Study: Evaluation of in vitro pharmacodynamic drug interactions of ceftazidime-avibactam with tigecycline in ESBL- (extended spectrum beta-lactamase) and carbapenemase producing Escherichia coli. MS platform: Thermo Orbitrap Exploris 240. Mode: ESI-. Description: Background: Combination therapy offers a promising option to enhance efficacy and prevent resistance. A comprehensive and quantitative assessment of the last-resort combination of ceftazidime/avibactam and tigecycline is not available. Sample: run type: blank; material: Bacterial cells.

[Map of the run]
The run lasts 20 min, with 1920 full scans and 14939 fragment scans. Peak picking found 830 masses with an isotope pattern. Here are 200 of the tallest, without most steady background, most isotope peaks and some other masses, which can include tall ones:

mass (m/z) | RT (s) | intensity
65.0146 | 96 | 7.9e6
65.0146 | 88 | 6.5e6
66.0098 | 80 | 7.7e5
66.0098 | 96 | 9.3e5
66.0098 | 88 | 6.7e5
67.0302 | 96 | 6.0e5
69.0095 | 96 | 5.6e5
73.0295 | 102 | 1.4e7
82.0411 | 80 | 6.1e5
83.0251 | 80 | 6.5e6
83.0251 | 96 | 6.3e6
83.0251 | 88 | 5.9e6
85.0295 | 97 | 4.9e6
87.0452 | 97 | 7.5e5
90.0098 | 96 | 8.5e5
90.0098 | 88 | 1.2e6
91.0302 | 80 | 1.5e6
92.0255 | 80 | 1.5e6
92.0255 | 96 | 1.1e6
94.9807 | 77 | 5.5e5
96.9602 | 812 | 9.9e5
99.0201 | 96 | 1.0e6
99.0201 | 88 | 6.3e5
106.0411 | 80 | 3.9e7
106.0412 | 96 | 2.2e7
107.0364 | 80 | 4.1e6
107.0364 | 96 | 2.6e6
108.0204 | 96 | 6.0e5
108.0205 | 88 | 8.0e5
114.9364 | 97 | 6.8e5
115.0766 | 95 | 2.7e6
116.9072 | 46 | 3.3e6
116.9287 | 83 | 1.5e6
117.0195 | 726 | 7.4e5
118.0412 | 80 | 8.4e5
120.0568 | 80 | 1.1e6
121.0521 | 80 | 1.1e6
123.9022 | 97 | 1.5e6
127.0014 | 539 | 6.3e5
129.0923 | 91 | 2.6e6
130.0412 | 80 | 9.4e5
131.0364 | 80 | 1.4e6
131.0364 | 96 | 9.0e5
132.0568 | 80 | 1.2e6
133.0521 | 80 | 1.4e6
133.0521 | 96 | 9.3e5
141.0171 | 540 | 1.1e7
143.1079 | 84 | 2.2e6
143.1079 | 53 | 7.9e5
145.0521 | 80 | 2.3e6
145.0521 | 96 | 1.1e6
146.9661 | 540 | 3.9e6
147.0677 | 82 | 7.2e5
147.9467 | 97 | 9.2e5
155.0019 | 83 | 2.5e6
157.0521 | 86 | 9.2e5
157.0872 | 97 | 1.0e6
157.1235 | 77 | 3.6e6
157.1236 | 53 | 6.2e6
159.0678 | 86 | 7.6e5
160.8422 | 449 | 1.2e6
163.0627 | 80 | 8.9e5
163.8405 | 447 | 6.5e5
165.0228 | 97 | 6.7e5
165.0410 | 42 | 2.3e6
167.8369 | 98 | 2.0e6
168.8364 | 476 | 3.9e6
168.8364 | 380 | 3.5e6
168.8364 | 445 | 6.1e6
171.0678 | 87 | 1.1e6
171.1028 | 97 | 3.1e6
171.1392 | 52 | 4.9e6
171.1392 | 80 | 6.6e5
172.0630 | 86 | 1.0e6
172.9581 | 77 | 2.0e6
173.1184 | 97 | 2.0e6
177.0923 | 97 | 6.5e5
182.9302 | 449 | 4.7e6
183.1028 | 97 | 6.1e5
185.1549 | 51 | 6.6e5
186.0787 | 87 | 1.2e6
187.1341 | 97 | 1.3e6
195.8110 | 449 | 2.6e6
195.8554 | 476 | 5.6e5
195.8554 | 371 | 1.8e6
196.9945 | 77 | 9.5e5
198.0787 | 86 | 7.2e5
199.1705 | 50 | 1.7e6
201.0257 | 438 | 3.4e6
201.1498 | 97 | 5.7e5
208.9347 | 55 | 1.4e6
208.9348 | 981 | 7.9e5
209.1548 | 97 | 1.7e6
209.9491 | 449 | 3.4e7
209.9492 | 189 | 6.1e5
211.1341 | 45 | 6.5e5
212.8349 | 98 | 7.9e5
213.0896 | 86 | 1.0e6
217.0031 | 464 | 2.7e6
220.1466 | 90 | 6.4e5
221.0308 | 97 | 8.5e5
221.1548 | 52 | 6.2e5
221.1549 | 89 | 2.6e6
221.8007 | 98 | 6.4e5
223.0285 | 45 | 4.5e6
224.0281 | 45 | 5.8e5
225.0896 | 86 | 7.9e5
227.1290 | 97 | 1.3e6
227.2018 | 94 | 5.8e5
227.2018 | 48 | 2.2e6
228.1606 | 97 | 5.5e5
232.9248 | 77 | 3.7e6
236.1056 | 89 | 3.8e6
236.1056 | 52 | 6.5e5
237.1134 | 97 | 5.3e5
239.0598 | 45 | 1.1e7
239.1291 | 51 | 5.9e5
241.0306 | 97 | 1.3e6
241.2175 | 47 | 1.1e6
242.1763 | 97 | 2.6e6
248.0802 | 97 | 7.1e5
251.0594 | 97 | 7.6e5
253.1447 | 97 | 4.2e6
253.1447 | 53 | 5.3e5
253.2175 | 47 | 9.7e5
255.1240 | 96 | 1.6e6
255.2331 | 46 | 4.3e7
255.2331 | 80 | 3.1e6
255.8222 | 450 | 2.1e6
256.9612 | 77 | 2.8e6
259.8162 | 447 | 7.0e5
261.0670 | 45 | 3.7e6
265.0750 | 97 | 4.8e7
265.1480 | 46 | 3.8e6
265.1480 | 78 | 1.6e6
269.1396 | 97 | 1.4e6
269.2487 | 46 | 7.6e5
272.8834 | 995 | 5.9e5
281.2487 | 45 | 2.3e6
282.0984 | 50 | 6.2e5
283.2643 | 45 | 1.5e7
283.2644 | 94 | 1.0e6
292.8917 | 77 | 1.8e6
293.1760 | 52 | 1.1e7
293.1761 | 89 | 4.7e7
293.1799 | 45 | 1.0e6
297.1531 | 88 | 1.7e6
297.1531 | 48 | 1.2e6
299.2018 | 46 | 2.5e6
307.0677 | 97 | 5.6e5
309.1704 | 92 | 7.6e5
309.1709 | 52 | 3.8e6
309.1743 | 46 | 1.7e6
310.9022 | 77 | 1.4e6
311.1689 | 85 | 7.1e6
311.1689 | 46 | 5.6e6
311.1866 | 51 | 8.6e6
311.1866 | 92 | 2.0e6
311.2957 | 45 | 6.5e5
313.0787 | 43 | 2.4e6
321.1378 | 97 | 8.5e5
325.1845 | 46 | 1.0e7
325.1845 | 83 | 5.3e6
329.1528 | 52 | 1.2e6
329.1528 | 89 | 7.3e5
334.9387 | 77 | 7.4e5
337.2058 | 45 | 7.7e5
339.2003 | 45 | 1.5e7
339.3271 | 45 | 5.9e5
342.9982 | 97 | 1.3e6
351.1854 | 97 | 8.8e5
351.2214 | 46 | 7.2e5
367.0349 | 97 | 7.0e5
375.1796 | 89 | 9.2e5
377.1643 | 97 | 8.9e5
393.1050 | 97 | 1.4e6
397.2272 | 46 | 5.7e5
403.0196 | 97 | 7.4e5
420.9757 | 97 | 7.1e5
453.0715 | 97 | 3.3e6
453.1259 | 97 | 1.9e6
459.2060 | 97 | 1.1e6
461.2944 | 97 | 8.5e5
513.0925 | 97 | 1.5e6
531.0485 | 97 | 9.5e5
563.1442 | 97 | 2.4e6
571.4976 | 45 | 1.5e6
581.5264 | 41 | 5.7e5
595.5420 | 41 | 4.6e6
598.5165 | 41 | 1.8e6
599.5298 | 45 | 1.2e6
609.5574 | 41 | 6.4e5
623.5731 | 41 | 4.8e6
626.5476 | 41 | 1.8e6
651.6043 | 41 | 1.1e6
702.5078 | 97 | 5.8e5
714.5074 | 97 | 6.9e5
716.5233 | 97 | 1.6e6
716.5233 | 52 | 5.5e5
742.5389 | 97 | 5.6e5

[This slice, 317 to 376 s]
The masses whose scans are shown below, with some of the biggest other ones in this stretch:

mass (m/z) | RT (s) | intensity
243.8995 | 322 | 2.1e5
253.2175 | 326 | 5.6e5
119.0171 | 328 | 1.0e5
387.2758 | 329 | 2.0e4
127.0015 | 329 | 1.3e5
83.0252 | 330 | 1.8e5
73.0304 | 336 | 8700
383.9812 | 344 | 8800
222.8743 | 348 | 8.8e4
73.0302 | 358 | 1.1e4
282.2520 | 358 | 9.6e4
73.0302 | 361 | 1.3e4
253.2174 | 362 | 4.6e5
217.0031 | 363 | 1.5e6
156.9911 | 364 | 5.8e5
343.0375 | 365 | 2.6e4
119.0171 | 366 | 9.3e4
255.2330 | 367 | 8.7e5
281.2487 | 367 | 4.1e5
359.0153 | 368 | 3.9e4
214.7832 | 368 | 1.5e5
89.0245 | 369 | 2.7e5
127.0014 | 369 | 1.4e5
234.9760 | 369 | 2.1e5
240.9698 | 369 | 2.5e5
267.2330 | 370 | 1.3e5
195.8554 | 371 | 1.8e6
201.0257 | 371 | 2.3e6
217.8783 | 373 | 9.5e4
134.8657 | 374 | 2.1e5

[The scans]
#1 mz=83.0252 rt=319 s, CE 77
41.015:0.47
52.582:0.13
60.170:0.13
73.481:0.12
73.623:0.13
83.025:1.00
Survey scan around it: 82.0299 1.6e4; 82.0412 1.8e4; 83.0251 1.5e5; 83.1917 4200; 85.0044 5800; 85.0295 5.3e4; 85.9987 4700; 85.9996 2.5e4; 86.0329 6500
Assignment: Ion formula C3H3N2O-; adduct and structure open. A better scan would help confirm this.

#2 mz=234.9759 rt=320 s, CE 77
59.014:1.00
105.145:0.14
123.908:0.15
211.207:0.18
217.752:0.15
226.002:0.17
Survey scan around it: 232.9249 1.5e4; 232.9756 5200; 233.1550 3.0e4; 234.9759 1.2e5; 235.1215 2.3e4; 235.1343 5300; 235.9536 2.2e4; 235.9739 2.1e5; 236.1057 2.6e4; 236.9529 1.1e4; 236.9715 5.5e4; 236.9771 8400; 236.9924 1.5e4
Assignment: Likely inorganic or metal-containing ion. A better scan would help confirm this. (p = 0.78)

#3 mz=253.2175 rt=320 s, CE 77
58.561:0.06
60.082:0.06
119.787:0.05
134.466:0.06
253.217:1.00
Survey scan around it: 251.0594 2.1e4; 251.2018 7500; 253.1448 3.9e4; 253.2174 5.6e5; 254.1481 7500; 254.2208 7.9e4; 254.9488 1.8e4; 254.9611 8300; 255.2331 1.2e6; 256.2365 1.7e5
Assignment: Ion formula C16H29O2-; adduct and structure open. A better scan would help confirm this.

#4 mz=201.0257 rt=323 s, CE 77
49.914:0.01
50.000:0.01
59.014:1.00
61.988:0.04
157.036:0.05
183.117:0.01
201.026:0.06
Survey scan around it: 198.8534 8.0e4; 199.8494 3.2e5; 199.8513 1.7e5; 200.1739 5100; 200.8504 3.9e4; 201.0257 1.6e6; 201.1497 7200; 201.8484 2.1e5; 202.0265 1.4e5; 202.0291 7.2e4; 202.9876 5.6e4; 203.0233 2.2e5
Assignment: Ranked ion formulas (unconfirmed): C5H5N4O5- 0.28.

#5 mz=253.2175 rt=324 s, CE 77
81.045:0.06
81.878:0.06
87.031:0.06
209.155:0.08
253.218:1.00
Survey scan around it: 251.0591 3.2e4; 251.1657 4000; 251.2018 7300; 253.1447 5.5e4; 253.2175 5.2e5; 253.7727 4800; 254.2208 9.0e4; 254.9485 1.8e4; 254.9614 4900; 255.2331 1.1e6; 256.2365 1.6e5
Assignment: Tentative composition C16H29O2-.

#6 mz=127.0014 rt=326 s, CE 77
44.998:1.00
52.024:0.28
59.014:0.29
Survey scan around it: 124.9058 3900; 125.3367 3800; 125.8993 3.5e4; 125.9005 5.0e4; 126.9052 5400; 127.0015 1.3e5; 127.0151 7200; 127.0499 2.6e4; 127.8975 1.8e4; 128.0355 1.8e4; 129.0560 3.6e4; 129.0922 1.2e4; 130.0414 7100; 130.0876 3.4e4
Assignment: Reads as salt cluster ion (C3H4O4Na-). (p = 0.97)

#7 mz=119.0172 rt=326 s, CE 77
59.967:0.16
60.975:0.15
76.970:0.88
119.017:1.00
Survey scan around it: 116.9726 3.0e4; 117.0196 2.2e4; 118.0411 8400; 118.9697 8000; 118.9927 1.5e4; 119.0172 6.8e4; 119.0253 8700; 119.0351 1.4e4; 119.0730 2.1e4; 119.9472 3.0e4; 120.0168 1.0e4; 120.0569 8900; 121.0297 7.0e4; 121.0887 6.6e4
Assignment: Tentative composition C4H7O2S-. (p = 0.51). Likely class: Sulfonyls.
Peaks:
  60.975: CHOS-
  76.970: CHO2S-
  119.017: C4H7O2S- precursor

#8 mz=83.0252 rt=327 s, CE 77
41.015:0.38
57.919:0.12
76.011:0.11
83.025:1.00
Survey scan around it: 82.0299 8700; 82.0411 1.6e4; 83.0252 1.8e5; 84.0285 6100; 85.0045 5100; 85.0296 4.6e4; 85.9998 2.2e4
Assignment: C3H3N2O-; most likely C3H4N2O as [M-H]-. No structure assigned. A better scan would help confirm this. (p = 0.92).
Structure candidates for C3H4N2O [M-H]-, most likely first:
  N-cyanoacetamide, CC(=O)NC#N 0.38
  something else 0.62

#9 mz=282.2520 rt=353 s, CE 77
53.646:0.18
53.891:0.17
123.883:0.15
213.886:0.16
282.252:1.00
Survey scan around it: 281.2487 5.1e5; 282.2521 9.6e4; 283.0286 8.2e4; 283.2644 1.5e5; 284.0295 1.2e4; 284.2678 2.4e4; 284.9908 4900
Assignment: Tentative composition C18H33O2-. The selected precursor is its M+1 isotope peak.

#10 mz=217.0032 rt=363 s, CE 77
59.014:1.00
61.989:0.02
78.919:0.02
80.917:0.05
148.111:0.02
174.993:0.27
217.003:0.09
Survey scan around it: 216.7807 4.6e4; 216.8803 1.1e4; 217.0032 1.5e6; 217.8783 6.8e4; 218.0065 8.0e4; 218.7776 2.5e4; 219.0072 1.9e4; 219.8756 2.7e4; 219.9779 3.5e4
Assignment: Neutral losses: C2H2O to 174.993. Ranked ion formulas (unconfirmed): C4H11O6P2- 0.71; C5H5N4O4S- 0.27. The first would be C4H12O6P2 as [M-H]-. Under C4H11O6P2-: fragments: 174.993 C2H9O5P2-, 59.014 C2H3O2-.

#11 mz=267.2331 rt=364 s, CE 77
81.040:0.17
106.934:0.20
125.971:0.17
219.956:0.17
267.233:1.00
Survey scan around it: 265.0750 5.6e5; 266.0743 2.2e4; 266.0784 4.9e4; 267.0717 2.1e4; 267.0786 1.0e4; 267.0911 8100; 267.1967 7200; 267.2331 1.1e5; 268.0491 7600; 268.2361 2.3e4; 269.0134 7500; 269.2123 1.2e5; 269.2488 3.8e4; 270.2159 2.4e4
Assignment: Tentative composition C17H31O2-. A better scan would help confirm this.

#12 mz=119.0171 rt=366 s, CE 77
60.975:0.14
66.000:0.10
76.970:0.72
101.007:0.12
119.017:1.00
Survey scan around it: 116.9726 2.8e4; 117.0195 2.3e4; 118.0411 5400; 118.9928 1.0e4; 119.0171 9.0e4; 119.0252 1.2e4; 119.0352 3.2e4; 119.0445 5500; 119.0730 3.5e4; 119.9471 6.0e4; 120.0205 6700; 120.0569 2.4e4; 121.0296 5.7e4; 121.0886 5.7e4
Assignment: Tentative composition C4H7O2S-. (p = 0.51) The spectrum may be mixed.
Peaks:
  60.975: CHOS-
  76.970: CHO2S-
  101.007: C4H5OS-
  119.017: C4H7O2S- precursor

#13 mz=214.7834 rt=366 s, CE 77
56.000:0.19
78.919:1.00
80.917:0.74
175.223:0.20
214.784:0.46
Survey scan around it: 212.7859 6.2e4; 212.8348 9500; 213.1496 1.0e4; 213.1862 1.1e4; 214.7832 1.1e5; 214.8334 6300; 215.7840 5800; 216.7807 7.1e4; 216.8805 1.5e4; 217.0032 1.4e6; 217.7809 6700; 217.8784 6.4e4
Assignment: Likely inorganic or metal-containing ion. (p = 0.65)

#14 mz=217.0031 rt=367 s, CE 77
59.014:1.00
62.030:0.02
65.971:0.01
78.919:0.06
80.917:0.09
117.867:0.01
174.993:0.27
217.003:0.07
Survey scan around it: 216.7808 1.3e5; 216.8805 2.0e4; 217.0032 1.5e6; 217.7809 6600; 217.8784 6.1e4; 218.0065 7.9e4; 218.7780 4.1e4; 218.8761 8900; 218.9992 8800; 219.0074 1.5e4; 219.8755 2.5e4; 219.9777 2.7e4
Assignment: Neutral losses: C2H2O to 174.993. Ranked ion formulas (unconfirmed): C4H11O6P2- 0.68; C5H5N4O4S- 0.23. The first would be C4H12O6P2 as [M-H]-. Under C4H11O6P2-: peaks explained: 174.993 C2H9O5P2-, 59.014 C2H3O2-.

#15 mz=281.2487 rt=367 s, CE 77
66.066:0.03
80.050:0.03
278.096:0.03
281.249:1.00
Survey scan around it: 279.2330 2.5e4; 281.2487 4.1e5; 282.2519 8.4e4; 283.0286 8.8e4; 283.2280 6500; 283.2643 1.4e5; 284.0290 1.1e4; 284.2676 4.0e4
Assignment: Tentative composition C18H33O2-. A better scan would help confirm this.

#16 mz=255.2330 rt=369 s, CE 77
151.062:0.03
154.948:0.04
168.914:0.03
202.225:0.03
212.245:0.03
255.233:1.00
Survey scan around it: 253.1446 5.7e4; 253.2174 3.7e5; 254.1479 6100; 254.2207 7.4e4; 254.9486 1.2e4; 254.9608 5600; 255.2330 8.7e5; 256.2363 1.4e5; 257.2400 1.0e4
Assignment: Ion formula C16H31O2-; adduct and structure open. A better scan would help confirm this.

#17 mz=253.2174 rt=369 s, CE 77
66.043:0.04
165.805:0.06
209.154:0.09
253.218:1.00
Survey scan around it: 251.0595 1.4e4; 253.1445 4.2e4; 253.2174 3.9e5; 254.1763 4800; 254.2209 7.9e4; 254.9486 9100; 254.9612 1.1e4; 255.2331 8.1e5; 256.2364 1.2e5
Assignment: C16H29O2-; most likely C16H30O2 as [M-H]-. No structure assigned.

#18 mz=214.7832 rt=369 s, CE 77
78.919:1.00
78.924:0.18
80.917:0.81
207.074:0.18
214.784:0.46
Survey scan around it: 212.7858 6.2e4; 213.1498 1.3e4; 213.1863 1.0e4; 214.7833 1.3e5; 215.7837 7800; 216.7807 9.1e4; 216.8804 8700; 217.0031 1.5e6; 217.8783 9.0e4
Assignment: Likely inorganic or metal-containing ion. (p = 0.65)

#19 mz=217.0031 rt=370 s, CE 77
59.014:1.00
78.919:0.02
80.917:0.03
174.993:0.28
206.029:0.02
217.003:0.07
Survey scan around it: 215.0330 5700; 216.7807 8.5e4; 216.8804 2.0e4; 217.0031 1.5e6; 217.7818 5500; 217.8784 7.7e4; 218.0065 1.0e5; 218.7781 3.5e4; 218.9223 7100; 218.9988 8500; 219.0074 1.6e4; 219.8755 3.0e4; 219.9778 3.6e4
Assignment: Neutral losses: C2H2O to 174.993. Ranked ion formulas (unconfirmed): C4H11O6P2- 0.49; C5H5N4O4S- 0.09.

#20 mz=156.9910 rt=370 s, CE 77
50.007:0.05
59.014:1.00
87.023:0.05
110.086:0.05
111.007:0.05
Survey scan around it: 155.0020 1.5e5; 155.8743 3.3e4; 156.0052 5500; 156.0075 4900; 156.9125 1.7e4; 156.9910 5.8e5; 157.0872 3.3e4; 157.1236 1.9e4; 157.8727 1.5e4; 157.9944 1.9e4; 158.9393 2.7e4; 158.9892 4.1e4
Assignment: Neutral losses: H3PO4 to 59.014.

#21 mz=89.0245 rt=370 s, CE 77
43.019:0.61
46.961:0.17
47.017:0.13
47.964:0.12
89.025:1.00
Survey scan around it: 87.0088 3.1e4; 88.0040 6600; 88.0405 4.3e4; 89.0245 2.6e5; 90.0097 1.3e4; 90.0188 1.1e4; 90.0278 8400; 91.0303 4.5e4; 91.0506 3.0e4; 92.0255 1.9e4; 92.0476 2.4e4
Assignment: Tentative composition C3H5O3-. (p = 0.89).
Peaks:
  43.019: C2H3O-
  89.025: C3H5O3- precursor

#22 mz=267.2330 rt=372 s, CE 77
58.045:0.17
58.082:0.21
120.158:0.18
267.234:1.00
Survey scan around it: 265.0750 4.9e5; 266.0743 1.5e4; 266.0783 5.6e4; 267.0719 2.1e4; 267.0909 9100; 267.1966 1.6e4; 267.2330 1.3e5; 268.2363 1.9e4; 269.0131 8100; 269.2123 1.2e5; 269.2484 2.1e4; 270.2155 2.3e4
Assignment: Ion formula C17H31O2-; adduct and structure open. A better scan would help confirm this.

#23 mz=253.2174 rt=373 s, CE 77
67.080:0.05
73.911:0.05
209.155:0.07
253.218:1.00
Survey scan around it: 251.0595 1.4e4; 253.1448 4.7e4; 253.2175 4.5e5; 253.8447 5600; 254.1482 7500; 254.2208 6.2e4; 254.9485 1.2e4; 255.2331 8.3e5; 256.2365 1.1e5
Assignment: C16H29O2-; most likely C16H30O2 as [M-H]-. No structure assigned.

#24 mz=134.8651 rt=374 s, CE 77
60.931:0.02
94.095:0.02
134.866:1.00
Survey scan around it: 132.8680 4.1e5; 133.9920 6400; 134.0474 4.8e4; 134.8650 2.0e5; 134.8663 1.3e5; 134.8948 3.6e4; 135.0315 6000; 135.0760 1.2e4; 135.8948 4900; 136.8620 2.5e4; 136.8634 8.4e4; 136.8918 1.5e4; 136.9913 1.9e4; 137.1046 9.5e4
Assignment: Likely inorganic or metal-containing ion. A better scan would help confirm this. (p = 0.78)

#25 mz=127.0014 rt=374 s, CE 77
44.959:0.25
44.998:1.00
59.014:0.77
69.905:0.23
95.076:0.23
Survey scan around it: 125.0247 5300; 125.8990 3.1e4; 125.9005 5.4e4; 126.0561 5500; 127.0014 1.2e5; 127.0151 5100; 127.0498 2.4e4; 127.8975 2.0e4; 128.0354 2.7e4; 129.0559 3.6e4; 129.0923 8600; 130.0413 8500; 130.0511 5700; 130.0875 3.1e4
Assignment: Reads as salt cluster ion (C3H4O4Na-). (p = 0.96)

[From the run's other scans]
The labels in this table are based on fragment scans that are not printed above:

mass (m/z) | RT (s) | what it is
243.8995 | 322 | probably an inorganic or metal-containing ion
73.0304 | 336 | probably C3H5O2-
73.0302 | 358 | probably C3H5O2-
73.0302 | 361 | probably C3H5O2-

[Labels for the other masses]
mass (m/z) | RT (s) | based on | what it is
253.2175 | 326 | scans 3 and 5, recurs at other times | probably C16H29O2- (perhaps background, or a peak's tail)
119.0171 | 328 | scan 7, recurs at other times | tentatively C4H7O2S- (perhaps background, or a peak's tail)
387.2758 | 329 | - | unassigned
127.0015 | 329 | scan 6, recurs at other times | probably a salt cluster ion (perhaps background, or a peak's tail)
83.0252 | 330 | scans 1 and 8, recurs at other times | probably C3H4N2O [M-H]- (perhaps background, or a peak's tail)
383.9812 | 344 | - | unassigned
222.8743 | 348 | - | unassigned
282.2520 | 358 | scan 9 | perhaps an isotope peak of C18H33O2-
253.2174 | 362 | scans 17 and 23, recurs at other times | probably C16H30O2 [M-H]- (perhaps background, or a peak's tail)
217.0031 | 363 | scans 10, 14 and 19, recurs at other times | unassigned (perhaps background, or a peak's tail)
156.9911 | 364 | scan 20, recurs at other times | unassigned (perhaps background, or a peak's tail)
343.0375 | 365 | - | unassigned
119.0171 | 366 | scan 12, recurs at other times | tentatively C4H7O2S- (the spectrum may be mixed) (perhaps background, or a peak's tail)
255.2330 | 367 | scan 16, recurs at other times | probably C16H31O2- (perhaps background, or a peak's tail)
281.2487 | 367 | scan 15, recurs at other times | tentatively C18H33O2- (perhaps background, or a peak's tail)
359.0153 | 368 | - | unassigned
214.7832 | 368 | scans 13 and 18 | probably an inorganic or metal-containing ion
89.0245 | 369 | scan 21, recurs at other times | tentatively C3H5O3- (perhaps background, or a peak's tail)
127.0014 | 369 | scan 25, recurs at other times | probably a salt cluster ion (perhaps background, or a peak's tail)
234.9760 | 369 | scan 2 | probably an inorganic or metal-containing ion
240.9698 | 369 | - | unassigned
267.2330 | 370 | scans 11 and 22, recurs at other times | tentatively C17H31O2- (perhaps background, or a peak's tail)
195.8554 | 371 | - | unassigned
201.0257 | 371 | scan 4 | unassigned
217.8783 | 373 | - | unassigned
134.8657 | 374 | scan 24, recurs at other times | probably an inorganic or metal-containing ion (perhaps background, or a peak's tail)